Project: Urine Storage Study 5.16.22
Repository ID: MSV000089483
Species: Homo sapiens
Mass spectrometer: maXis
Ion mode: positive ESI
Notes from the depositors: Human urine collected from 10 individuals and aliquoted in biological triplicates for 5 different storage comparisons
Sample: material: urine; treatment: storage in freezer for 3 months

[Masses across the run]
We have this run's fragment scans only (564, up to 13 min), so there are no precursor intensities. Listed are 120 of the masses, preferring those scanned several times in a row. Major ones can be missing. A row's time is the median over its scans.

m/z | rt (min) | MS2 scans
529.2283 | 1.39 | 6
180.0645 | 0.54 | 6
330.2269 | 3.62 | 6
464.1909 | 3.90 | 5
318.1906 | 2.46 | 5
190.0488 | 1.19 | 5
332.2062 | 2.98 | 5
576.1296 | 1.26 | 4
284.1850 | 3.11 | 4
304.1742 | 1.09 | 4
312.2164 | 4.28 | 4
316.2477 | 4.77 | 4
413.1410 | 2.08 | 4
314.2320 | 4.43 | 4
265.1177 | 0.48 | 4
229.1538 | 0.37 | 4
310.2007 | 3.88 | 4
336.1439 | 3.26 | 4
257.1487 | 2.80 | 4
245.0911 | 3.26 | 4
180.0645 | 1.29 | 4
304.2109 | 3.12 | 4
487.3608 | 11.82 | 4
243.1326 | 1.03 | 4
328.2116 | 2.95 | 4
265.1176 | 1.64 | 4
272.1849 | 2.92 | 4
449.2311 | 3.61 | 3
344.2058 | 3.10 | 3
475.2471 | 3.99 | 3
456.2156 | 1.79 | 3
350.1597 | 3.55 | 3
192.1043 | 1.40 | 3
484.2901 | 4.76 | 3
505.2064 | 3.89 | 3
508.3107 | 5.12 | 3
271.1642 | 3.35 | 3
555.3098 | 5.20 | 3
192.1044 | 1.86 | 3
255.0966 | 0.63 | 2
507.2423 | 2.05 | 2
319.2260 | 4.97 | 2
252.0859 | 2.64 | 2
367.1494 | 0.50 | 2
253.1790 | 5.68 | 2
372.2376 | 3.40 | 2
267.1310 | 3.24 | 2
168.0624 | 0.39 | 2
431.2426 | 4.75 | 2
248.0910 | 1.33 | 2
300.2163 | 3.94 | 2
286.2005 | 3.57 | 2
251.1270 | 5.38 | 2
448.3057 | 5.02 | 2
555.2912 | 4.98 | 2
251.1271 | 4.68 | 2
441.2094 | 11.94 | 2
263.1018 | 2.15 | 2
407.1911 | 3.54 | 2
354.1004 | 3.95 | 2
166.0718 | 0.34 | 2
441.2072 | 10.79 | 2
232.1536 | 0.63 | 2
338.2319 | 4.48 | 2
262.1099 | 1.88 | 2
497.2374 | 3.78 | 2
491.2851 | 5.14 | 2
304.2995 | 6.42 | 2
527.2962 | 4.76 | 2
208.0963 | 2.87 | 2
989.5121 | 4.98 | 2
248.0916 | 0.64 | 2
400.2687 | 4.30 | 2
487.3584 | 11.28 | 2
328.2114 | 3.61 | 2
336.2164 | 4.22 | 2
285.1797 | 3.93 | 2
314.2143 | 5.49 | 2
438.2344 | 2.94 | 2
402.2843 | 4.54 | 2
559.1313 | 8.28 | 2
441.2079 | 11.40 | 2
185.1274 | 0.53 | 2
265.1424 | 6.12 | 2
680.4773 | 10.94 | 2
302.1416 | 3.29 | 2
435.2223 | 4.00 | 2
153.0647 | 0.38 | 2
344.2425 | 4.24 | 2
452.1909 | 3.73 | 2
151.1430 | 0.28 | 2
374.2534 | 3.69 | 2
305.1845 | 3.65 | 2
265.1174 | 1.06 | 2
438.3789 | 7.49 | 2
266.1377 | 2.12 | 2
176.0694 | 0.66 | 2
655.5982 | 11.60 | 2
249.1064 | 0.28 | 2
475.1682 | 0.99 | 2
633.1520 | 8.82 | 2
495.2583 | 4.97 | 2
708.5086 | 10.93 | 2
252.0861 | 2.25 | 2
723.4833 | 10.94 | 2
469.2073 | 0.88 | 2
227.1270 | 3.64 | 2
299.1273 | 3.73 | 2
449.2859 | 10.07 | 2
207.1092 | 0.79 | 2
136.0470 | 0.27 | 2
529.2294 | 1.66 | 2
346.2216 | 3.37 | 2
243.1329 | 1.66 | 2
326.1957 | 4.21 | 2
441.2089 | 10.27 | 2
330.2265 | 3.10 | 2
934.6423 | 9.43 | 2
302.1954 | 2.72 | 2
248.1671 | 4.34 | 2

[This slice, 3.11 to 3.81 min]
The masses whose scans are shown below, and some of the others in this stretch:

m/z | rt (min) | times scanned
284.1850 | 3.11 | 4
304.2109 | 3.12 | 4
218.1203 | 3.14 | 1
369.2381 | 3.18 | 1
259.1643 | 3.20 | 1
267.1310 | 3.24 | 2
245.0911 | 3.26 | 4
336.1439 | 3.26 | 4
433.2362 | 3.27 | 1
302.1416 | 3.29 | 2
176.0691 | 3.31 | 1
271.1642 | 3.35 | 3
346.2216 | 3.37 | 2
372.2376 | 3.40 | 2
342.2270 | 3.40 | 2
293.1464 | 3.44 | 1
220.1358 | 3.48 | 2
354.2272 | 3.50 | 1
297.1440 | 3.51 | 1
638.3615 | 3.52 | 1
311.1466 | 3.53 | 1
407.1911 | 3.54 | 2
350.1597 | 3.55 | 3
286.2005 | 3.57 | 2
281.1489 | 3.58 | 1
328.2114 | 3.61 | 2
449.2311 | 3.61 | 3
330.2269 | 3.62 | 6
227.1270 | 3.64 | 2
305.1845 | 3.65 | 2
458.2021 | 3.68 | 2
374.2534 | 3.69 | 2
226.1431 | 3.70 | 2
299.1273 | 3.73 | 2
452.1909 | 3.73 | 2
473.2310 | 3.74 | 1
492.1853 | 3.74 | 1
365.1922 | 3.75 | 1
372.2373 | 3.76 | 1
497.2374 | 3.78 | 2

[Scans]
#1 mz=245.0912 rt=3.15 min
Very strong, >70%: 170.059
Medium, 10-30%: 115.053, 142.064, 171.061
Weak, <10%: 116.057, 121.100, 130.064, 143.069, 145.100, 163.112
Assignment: Ion C13H13N2O3+, likely [M+H]+ of C13H12N2O3; structure open.
Annotated peaks: m/z 115.053 C9H7+; m/z 130.064 C9H8N+; m/z 142.064 C10H8N+; m/z 170.059 C11H8NO+ (loss of C2H5NO2)

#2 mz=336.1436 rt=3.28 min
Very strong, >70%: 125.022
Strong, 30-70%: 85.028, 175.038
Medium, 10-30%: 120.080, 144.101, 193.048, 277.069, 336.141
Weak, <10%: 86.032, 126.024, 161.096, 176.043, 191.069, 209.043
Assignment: Ion C17H22NO6+, likely [M+H]+ of C17H21NO6; structure open.
Chance of each structure for C17H21NO6 [M+H]+: C[N+](C)(C)CC(CC(=O)[O-])OC(=O)c1ccc(Cc2ccco2)o1 (in silico) 17%; C[N+](C)(C)CC(CC(=O)[O-])OC(=O)C=CC=CC(=O)c1ccco1 (in silico) 3%; not listed 80%
Annotated peaks: m/z 85.028 C4H5O2+; m/z 120.080 C8H10N+; m/z 125.022 C6H5O3+; m/z 144.101 C7H14NO2+; m/z 161.096 C11H13O+; m/z 175.038 C10H7O3+; m/z 191.069 C11H11O3+; m/z 193.048 C10H9O4+; m/z 209.043 C10H9O5+; m/z 277.069 C14H13O6+ (loss of C3H9N); m/z 336.141 C17H22NO6+ (precursor)

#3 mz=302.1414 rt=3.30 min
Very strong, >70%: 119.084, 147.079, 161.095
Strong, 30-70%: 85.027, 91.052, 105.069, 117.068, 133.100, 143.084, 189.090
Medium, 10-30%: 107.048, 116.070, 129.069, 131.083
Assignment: Ion formula probably C14H24NO4S+.
Annotated peaks: m/z 85.027 C4H5O2+; m/z 105.069 C8H9+; m/z 107.048 C7H7O+; m/z 117.068 C9H9+; m/z 119.084 C9H11+; m/z 129.069 C10H9+; m/z 133.100 C10H13+; m/z 143.084 C11H11+; m/z 147.079 C10H11O+; m/z 161.095 C11H13O+; m/z 189.090 C12H13O2+

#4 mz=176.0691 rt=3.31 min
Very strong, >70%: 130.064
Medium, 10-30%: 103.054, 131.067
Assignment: [M+H]+ of C10H9NO2, probably Indole-3-acetic acid, O=C(O)Cc1c[nH]c2ccccc12.
Chance of each structure for C10H9NO2 [M+H]+: Indole-3-acetic acid, O=C(O)Cc1c[nH]c2ccccc12 71%; not listed 29%
Annotated peaks: m/z 103.054 C8H7+ (loss of C2H3NO2); m/z 130.064 C9H8N+ indolylmethyl (quinolinium)

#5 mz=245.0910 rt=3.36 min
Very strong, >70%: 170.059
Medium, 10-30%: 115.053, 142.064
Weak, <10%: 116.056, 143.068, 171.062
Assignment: Ion C13H13N2O3+, likely [M+H]+ of C13H12N2O3; structure open.
Annotated peaks: m/z 115.053 C9H7+; m/z 142.064 C10H8N+; m/z 170.059 C11H8NO+ (loss of C2H5NO2)

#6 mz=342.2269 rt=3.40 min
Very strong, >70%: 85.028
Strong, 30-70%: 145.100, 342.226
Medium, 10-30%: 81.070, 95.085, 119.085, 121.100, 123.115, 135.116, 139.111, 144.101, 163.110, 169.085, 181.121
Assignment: acylcarnitine; CAR 11:2;O; C18H31NO5; [M+H]+.
Annotated peaks: m/z 81.070 C6H9+; m/z 85.028 C4H5O2+; m/z 95.085 C7H11+; m/z 119.085 C9H11+; m/z 121.100 C9H13+; m/z 123.115 C9H15+; m/z 135.116 C10H15+; m/z 139.111 C9H15O+; m/z 144.101 C7H14NO2+; m/z 145.100 C11H13+; m/z 163.110 C11H15O+; m/z 169.085 C9H13O3+; m/z 181.121 C11H17O2+; m/z 342.226 C18H32NO5+ (precursor)

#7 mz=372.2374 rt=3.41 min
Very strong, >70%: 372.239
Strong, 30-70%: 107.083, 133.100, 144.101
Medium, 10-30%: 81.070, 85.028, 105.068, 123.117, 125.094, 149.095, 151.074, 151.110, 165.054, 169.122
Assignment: CAR 12:2;O2, C19H33NO6, [M+H]+; acylcarnitine by its class-specific fragments. The places of the oxygens and of any double bond are not determined.
Annotated peaks: m/z 81.070 C6H9+; m/z 85.028 C4H5O2+; m/z 105.068 C8H9+; m/z 125.094 C8H13O+; m/z 133.100 C10H13+; m/z 144.101 C7H14NO2+; m/z 149.095 C10H13O+; m/z 151.074 C9H11O2+; m/z 151.110 C10H15O+; m/z 165.054 C9H9O3+; m/z 372.239 C19H34NO6+ (precursor)

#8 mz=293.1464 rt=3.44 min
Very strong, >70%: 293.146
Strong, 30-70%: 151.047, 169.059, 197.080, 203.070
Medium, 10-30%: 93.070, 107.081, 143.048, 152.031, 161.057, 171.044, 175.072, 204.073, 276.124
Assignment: Ion C13H22N2NaO4+, likely [M+Na]+ of C13H22N2O4; structure open.
Annotated peaks: m/z 93.070 C7H9+; m/z 143.048 C10H7O+; m/z 151.047 C5H8N2NaO2+; m/z 152.031 C5H7NNaO3+; m/z 169.059 C7H9N2O3+; m/z 175.072 C9H12NaO2+; m/z 197.080 C10H13O4+ (loss of C3H9N2Na); m/z 293.146 C13H22N2NaO4+ (precursor)

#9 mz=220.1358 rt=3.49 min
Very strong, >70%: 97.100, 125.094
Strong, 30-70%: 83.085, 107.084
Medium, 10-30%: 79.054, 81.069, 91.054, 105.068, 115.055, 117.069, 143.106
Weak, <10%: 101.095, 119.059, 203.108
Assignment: Ion formula probably C10H22NO2S+. This spectrum alone may not be enough to confirm it.
Annotated peaks: m/z 79.054 C6H7+; m/z 81.069 C6H9+; m/z 83.085 C6H11+; m/z 97.100 C7H13+; m/z 101.095 C6H13O+; m/z 105.068 C8H9+; m/z 107.084 C8H11+; m/z 117.069 C9H9+; m/z 125.094 C8H13O+; m/z 143.106 C8H15O2+ (loss of C2H7NS); m/z 203.108 C10H19O2S+ (loss of NH3)

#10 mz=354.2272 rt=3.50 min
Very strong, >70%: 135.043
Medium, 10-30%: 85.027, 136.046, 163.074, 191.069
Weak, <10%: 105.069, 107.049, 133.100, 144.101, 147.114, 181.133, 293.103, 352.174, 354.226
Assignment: Ion formula probably C19H32NO5+.
Annotated peaks: m/z 85.027 C4H5O2+; m/z 105.069 C8H9+; m/z 107.049 C7H7O+; m/z 133.100 C10H13+; m/z 135.043 C8H7O2+; m/z 144.101 C7H14NO2+; m/z 163.074 C10H11O2+; m/z 191.069 C11H11O3+; m/z 354.226 C19H32NO5+ (precursor)

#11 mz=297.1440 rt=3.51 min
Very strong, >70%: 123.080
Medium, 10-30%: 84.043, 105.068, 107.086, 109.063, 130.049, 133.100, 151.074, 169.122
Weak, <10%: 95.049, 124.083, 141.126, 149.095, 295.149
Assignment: Ion formula probably C14H21N2O5+. This spectrum alone may not be enough to confirm it.
Annotated peaks: m/z 84.043 C4H6NO+; m/z 95.049 C6H7O+; m/z 105.068 C8H9+; m/z 107.086 C8H11+; m/z 109.063 C7H9O+; m/z 123.080 C8H11O+; m/z 130.049 C5H8NO3+; m/z 133.100 C10H13+; m/z 141.126 C9H17O+; m/z 149.095 C10H13O+; m/z 151.074 C9H11O2+; m/z 169.122 C10H17O2+

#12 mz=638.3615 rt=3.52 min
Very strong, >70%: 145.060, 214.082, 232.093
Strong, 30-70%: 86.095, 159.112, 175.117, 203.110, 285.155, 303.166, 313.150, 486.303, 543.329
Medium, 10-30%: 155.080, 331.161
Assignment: Small ions: 155.080 C7H11N2O2+, 86.095 C5H12N+. No formula scored well. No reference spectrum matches.

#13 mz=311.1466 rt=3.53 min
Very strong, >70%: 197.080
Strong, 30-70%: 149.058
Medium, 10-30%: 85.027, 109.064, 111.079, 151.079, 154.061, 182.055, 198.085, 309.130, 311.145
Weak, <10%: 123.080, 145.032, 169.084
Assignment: Ion formula probably C16H23O6+. A better scan would help confirm this.
Chance of each structure for C16H22O6 [M+H]+: CC1=C(C(=O)O)OC2OC3(C)CCC4C(C)CCC1C24OO3 11%; CC1CCC2C(C3CO3)C(=O)OC3OC4(C)CCC1C32OO4 5%; not listed 84%
Annotated peaks: m/z 85.027 C4H5O2+; m/z 109.064 C7H9O+; m/z 111.079 C7H11O+; m/z 123.080 C8H11O+; m/z 149.058 C9H9O2+; m/z 154.061 C8H10O3+•; m/z 169.084 C9H13O3+; m/z 182.055 C9H10O4+•; m/z 197.080 C10H13O4+; m/z 311.145 C16H23O6+ (precursor)

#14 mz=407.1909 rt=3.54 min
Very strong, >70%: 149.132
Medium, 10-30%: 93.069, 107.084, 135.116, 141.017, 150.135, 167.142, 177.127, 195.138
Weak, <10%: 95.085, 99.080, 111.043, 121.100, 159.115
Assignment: Ion C18H31O10+, likely [M+H]+ of C18H30O10; structure open.
Annotated peaks: m/z 93.069 C7H9+; m/z 95.085 C7H11+; m/z 99.080 C6H11O+; m/z 107.084 C8H11+; m/z 111.043 C6H7O2+; m/z 121.100 C9H13+; m/z 135.116 C10H15+; m/z 141.017 C6H5O4+; m/z 149.132 C11H17+; m/z 159.115 C12H15+; m/z 167.142 C11H19O+; m/z 177.127 C12H17O+

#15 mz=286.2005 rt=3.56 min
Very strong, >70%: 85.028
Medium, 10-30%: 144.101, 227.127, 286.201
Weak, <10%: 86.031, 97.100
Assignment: Composition C15H28NO4+; not identified further.
Annotated peaks: m/z 85.028 C4H5O2+; m/z 144.101 C7H14NO2+; m/z 227.127 C12H19O4+ (loss of C3H9N); m/z 286.201 C15H28NO4+ (precursor)

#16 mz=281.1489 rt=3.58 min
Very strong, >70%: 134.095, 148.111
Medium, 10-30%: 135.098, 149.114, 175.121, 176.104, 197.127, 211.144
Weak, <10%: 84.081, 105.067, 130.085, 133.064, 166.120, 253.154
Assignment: Ion C14H21N2O4+, likely [M+H]+ of C14H20N2O4; structure open.
Chance of each structure for C14H20N2O4 [M+H]+: CC(=O)NC(CCCCn1c(C)ccc1C=O)C(=O)O (in silico) 17%; not listed 83%
Annotated peaks: m/z 84.081 C5H10N+; m/z 130.085 C6H12NO2+; m/z 133.064 C9H9O+; m/z 134.095 C9H12N+; m/z 148.111 C10H14N+; m/z 166.120 C10H16NO+; m/z 175.121 C11H15N2+; m/z 197.127 C10H17N2O2+ (loss of C4H4O2)

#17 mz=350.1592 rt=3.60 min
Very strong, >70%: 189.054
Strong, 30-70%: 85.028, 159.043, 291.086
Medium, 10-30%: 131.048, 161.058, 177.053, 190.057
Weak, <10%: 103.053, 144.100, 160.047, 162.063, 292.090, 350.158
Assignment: Composition C18H24NO6+; not identified further.
Annotated peaks: m/z 85.028 C4H5O2+; m/z 103.053 C8H7+; m/z 131.048 C9H7O+; m/z 144.100 C7H14NO2+; m/z 159.043 C10H7O2+; m/z 161.058 C10H9O2+; m/z 177.053 C10H9O3+; m/z 189.054 C11H9O3+; m/z 350.158 C18H24NO6+ (precursor)

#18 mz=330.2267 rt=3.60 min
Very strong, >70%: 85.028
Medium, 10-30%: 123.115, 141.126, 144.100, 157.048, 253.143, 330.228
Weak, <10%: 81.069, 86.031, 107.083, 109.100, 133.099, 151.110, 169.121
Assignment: CAR 10:1;O, C17H31NO5, [M+H]+; acylcarnitine by its class-specific fragments.
Annotated peaks: m/z 81.069 C6H9+; m/z 85.028 C4H5O2+; m/z 123.115 C9H15+; m/z 141.126 C9H17O+; m/z 144.100 C7H14NO2+; m/z 151.110 C10H15O+; m/z 157.048 C7H9O4+; m/z 169.121 C10H17O2+; m/z 253.143 C14H21O4+; m/z 330.228 C17H32NO5+ (precursor)

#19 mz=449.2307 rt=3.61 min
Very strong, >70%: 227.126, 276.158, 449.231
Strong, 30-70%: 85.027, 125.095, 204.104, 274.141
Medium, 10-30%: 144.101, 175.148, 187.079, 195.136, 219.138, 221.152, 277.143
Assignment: Small ions: 144.101 C7H14NO2+, 85.027 C4H5O2+. No formula scored well. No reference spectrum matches.

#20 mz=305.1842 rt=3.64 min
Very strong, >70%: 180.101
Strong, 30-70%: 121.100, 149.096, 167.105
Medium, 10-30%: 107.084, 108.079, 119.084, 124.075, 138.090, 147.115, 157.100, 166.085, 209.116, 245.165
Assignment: Composition C17H25N2O3+; not identified further. A better scan would help confirm this.
Annotated peaks: m/z 107.084 C8H11+; m/z 108.079 C7H10N+; m/z 119.084 C9H11+; m/z 121.100 C9H13+; m/z 124.075 C7H10NO+; m/z 138.090 C8H12NO+; m/z 147.115 C11H15+; m/z 157.100 C12H13+; m/z 166.085 C9H12NO2+; m/z 167.105 C10H15O2+; m/z 180.101 C10H14NO2+; m/z 209.116 C12H17O3+ (loss of C5H8N2)

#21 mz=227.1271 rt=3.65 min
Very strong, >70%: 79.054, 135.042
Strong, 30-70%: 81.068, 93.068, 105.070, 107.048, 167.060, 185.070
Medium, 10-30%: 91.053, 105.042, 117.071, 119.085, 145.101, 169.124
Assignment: Composition C12H19O4+; not identified further. Possibly formed in the source.

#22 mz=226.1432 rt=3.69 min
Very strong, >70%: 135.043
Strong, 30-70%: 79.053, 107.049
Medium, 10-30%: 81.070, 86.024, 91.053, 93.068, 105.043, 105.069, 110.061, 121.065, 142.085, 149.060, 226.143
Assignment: Ion formula probably C12H20NO3+. This spectrum alone may not be enough to confirm it.
Annotated peaks: m/z 79.053 C6H7+; m/z 81.070 C6H9+; m/z 86.024 C3H4NO2+; m/z 91.053 C7H7+; m/z 93.068 C7H9+; m/z 105.069 C8H9+; m/z 107.049 C7H7O+; m/z 121.065 C8H9O+; m/z 142.085 C7H12NO2+ (loss of C5H8O); m/z 226.143 C12H20NO3+ (precursor)

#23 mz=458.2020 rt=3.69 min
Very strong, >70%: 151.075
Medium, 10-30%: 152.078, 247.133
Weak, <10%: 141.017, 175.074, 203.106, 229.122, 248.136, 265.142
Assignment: Composition C21H32NO10+; not identified further.
Annotated peaks: m/z 141.017 C6H5O4+; m/z 151.075 C9H11O2+; m/z 247.133 C18H17N+•; m/z 265.142 C15H21O4+

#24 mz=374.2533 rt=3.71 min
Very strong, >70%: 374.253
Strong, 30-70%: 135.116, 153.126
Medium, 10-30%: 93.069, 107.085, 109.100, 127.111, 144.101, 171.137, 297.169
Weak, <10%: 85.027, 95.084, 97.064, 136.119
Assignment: Tentative formulas, best first: C19H36NO6+ 0.57. If C19H36NO6+: assigned product ions: 171.137 C10H19O2+, 153.126 C10H17O+, 144.101 C7H14NO2+, 135.116 C10H15+, 127.111 C8H15O+, 109.100 C8H13+, 107.085 C8H11+, 97.064 C6H9O+, 95.084 C7H11+, 93.069 C7H9+, 85.027 C4H5O2+. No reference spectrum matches.

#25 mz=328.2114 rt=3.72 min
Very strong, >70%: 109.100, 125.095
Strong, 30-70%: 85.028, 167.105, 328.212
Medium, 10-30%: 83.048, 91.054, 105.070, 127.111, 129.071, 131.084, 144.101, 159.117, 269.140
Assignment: Level 3: CAR 10:2;O | C17H29NO5 | [M+H]+.
Annotated peaks: m/z 83.048 C5H7O+; m/z 85.028 C4H5O2+; m/z 91.054 C7H7+; m/z 109.100 C8H13+; m/z 125.095 C8H13O+; m/z 127.111 C8H15O+; m/z 131.084 C10H11+; m/z 144.101 C7H14NO2+; m/z 167.105 C10H15O2+; m/z 328.212 C17H30NO5+ (precursor)

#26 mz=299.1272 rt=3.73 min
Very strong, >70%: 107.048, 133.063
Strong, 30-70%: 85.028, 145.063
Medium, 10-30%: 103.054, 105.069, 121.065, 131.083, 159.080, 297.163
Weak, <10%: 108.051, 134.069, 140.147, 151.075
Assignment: Likely Enterolactone, O=C1OCC(Cc2cccc(O)c2)C1Cc1cccc(O)c1 or a close isomer (C18H18O4, [M+H]+).
Chance of each structure for C18H18O4 [M+H]+: Enterolactone, O=C1OCC(Cc2cccc(O)c2)C1Cc1cccc(O)c1 14%; not listed 86%
Annotated peaks: m/z 85.028 C4H5O2+; m/z 103.054 C8H7+; m/z 105.069 C8H9+; m/z 107.048 C7H7O+; m/z 133.063 C9H9O+; m/z 145.063 C10H9O+; m/z 151.075 C9H11O2+

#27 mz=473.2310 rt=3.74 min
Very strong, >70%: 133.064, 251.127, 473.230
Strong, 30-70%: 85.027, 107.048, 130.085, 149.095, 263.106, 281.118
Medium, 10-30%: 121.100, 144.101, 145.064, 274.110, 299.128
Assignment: Small ions: 149.095 C10H13O+, 144.101 C7H14NO2+, 130.085 C6H12NO2+, 121.100 C9H13+, 107.048 C7H7O+, 85.027 C4H5O2+. No formula scored well. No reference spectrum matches.

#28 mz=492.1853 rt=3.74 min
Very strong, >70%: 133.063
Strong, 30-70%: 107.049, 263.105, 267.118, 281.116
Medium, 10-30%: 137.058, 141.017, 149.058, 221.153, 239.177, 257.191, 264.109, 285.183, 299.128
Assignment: Composition C24H30NO10+; not identified further.
Annotated peaks: m/z 107.049 C7H7O+; m/z 133.063 C9H9O+; m/z 137.058 C8H9O2+; m/z 141.017 C6H5O4+; m/z 149.058 C9H9O2+; m/z 221.153 C14H21O2+; m/z 239.177 C18H23+; m/z 263.105 C18H15O2+; m/z 281.116 C18H17O3+; m/z 285.183 C19H25O2+; m/z 299.128 C21H17NO+•

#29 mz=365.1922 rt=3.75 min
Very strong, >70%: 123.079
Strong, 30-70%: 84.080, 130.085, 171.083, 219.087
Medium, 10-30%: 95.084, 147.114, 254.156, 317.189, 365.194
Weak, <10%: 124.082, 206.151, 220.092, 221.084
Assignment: Ion C16H33N2O3S2+, likely [M+H]+ of C16H32N2O3S2; structure open. Likely class: Carboxylic acids and derivatives.
Chance of each structure for C16H32N2O3S2 [M+H]+: CSCCC(CCCCC(=O)NCCCCC(N)C(=O)O)SC (in silico) 18%; not listed 82%
Annotated peaks: m/z 84.080 C5H10N+; m/z 95.084 C7H11+; m/z 123.079 C8H11O+; m/z 130.085 C6H12NO2+; m/z 171.083 C9H15OS+; m/z 206.151 C13H20NO+; m/z 254.156 C14H24NOS+; m/z 365.194 C16H33N2O3S2+ (precursor)

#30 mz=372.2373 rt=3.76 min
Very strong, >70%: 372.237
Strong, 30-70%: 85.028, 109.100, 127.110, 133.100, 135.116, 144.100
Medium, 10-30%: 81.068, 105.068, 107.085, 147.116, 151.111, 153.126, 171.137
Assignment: Lipid: CAR 12:2;O2 (C19H33NO6, [M+H]+).
Annotated peaks: m/z 85.028 C4H5O2+; m/z 105.068 C8H9+; m/z 107.085 C8H11+; m/z 109.100 C8H13+; m/z 127.110 C8H15O+; m/z 133.100 C10H13+; m/z 135.116 C10H15+; m/z 144.100 C7H14NO2+; m/z 147.116 C11H15+; m/z 151.111 C10H15O+; m/z 153.126 C10H17O+; m/z 171.137 C10H19O2+; m/z 372.237 C19H34NO6+ (precursor)

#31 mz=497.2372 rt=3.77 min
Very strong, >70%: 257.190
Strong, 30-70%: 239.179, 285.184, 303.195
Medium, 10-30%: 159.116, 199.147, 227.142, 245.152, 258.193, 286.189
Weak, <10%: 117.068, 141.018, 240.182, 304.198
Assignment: Ion C25H37O10+, likely [M+H]+ of C25H36O10; structure open.

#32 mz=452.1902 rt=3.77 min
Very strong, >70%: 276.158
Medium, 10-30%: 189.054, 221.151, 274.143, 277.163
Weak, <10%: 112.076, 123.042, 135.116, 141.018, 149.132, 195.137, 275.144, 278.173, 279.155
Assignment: Ion C22H30NO9+, likely [M+H]+ of C22H29NO9; structure open. A better scan would help confirm this.
Annotated peaks: m/z 123.042 C7H7O2+; m/z 135.116 C10H15+; m/z 195.137 C12H19O2+; m/z 221.151 C14H21O2+; m/z 276.158 C16H22NO3+; m/z 278.173 C16H24NO3+

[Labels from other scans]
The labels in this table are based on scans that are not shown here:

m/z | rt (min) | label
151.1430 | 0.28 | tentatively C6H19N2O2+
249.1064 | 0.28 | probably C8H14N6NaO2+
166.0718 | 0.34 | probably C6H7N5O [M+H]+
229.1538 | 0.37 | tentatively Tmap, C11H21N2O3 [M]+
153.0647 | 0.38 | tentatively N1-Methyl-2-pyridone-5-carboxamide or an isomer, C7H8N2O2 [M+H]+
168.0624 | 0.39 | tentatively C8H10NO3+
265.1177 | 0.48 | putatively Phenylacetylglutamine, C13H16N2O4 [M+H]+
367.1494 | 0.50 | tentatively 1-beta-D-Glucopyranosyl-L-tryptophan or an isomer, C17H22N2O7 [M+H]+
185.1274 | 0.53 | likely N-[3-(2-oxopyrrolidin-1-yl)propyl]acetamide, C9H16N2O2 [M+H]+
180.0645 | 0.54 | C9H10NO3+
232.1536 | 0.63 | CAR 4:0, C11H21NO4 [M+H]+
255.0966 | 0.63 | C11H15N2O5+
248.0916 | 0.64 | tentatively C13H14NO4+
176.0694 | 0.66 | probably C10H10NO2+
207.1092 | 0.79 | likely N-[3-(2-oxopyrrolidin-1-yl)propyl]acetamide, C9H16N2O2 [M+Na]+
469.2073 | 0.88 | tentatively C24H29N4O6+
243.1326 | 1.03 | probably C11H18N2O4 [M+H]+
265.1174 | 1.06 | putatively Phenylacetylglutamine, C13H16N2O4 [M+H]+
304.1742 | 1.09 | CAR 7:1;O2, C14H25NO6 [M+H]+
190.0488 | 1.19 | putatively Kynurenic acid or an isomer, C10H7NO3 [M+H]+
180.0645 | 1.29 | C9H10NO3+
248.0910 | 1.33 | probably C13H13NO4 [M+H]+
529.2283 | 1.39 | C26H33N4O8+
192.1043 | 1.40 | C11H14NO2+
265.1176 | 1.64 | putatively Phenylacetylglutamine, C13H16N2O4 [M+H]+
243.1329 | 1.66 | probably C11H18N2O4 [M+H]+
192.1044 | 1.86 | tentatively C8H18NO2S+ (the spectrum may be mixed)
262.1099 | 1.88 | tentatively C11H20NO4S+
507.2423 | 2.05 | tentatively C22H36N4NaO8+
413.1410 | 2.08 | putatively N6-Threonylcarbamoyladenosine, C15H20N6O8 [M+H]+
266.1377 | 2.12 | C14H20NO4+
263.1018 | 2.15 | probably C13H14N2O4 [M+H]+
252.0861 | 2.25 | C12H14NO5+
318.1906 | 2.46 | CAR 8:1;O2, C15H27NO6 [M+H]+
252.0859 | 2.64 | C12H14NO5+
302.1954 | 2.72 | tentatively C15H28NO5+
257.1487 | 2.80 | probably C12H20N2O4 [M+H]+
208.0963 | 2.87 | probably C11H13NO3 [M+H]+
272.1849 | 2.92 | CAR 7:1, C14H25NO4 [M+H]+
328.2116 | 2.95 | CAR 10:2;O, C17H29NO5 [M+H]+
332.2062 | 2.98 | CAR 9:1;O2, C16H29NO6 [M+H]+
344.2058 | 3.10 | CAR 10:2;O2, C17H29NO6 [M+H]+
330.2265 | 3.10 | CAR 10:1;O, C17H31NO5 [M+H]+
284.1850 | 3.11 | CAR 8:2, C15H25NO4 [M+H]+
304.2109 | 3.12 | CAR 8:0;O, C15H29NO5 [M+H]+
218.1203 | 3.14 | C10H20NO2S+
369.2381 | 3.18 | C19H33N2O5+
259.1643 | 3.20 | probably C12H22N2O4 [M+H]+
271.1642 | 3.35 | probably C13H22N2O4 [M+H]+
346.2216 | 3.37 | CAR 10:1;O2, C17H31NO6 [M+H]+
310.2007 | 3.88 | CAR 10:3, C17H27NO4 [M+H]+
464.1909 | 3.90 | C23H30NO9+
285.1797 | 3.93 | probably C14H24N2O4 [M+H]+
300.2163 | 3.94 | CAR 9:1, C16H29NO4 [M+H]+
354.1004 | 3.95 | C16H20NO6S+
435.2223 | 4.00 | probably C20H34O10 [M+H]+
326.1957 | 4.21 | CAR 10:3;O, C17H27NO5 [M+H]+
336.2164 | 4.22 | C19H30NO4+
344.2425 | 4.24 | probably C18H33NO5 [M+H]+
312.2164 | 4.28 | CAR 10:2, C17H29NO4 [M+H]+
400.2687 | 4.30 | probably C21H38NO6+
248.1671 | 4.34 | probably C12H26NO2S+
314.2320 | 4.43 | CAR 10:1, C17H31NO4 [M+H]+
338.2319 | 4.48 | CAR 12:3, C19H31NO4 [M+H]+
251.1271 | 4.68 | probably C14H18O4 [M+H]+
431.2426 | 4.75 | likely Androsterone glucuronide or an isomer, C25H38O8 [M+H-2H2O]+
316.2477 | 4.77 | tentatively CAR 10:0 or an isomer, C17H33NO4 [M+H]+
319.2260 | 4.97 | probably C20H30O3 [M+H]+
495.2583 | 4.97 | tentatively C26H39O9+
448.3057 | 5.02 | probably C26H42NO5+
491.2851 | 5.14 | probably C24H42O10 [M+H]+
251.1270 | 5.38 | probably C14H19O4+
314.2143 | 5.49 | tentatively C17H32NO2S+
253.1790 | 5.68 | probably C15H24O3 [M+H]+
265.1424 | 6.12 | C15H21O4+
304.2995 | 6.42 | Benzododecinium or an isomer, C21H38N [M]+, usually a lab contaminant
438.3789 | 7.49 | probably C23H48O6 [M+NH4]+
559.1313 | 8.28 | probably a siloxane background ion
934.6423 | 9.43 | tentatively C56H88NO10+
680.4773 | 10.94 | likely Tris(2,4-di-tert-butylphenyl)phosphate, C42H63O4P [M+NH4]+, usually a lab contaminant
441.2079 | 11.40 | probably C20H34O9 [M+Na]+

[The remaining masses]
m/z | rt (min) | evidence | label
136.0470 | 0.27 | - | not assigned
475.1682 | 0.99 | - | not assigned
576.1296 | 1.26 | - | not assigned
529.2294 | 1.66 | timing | probably [2M+H]+ of the molecule that gives 265.1176 (putatively Phenylacetylglutamine)
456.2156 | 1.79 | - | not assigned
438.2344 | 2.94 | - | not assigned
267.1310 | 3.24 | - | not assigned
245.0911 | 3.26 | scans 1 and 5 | probably C13H12N2O3 [M+H]+
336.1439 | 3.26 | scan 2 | probably C17H21NO6 [M+H]+
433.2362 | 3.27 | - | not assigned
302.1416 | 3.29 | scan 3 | tentatively C14H24NO4S+
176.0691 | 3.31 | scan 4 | likely Indole-3-acetic acid, C10H9NO2 [M+H]+
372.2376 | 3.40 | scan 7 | CAR 12:2;O2, C19H33NO6 [M+H]+
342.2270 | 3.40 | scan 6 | CAR 11:2;O, C18H31NO5 [M+H]+
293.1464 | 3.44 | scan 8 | probably C13H22N2O4 [M+Na]+
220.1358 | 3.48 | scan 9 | tentatively C10H22NO2S+
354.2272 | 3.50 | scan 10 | tentatively C19H32NO5+
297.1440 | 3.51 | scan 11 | tentatively C14H21N2O5+
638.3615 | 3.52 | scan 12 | not assigned
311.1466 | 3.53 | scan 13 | tentatively C16H23O6+
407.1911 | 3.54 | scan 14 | probably C18H30O10 [M+H]+
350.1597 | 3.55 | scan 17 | C18H24NO6+
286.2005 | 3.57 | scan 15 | C15H28NO4+
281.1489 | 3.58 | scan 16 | probably C14H20N2O4 [M+H]+
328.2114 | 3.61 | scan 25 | CAR 10:2;O, C17H29NO5 [M+H]+
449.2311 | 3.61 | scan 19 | not assigned
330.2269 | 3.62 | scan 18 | CAR 10:1;O, C17H31NO5 [M+H]+
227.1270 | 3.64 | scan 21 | probably C12H19O4+
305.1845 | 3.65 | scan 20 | probably C17H25N2O3+
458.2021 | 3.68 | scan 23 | C21H32NO10+
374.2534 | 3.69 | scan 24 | not assigned
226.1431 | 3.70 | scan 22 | tentatively C12H20NO3+
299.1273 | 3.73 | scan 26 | likely Enterolactone or an isomer, C18H18O4 [M+H]+
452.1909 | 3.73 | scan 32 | probably C22H29NO9 [M+H]+
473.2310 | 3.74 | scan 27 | not assigned
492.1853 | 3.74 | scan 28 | C24H30NO10+
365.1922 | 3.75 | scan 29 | probably C16H32N2O3S2 [M+H]+
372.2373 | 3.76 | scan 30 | CAR 12:2;O2, C19H33NO6 [M+H]+
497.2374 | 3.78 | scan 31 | probably C25H36O10 [M+H]+
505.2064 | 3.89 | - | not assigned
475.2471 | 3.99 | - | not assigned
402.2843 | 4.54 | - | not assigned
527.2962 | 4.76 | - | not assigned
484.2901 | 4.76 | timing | probably [M+NH4]+ of the molecule that gives 431.2426 (likely Androsterone glucuronide or an isomer)
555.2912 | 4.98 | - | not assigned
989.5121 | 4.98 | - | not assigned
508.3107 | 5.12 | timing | probably [M+NH4]+ of the molecule that gives 491.2851 (C24H42O10)
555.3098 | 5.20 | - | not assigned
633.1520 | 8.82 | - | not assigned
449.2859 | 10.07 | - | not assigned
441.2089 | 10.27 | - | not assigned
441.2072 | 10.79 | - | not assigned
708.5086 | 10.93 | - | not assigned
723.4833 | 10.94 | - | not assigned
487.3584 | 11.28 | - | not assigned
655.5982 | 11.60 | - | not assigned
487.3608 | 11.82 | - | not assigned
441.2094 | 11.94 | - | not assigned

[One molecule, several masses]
- At 1.64 min, 2 masses probably come from one molecule, putatively Phenylacetylglutamine (C13H16N2O4): 265.1176 [M+H]+ and 529.2294 [2M+H]+.
- At 4.75 min, 2 masses probably come from one molecule, likely Androsterone glucuronide or an isomer (C25H38O8): 431.2426 [M+H-2H2O]+ and 484.2901 [M+NH4]+.
- At 5.14 min, 2 masses probably come from one molecule, C24H42O10: 491.2851 [M+H]+ and 508.3107 [M+NH4]+.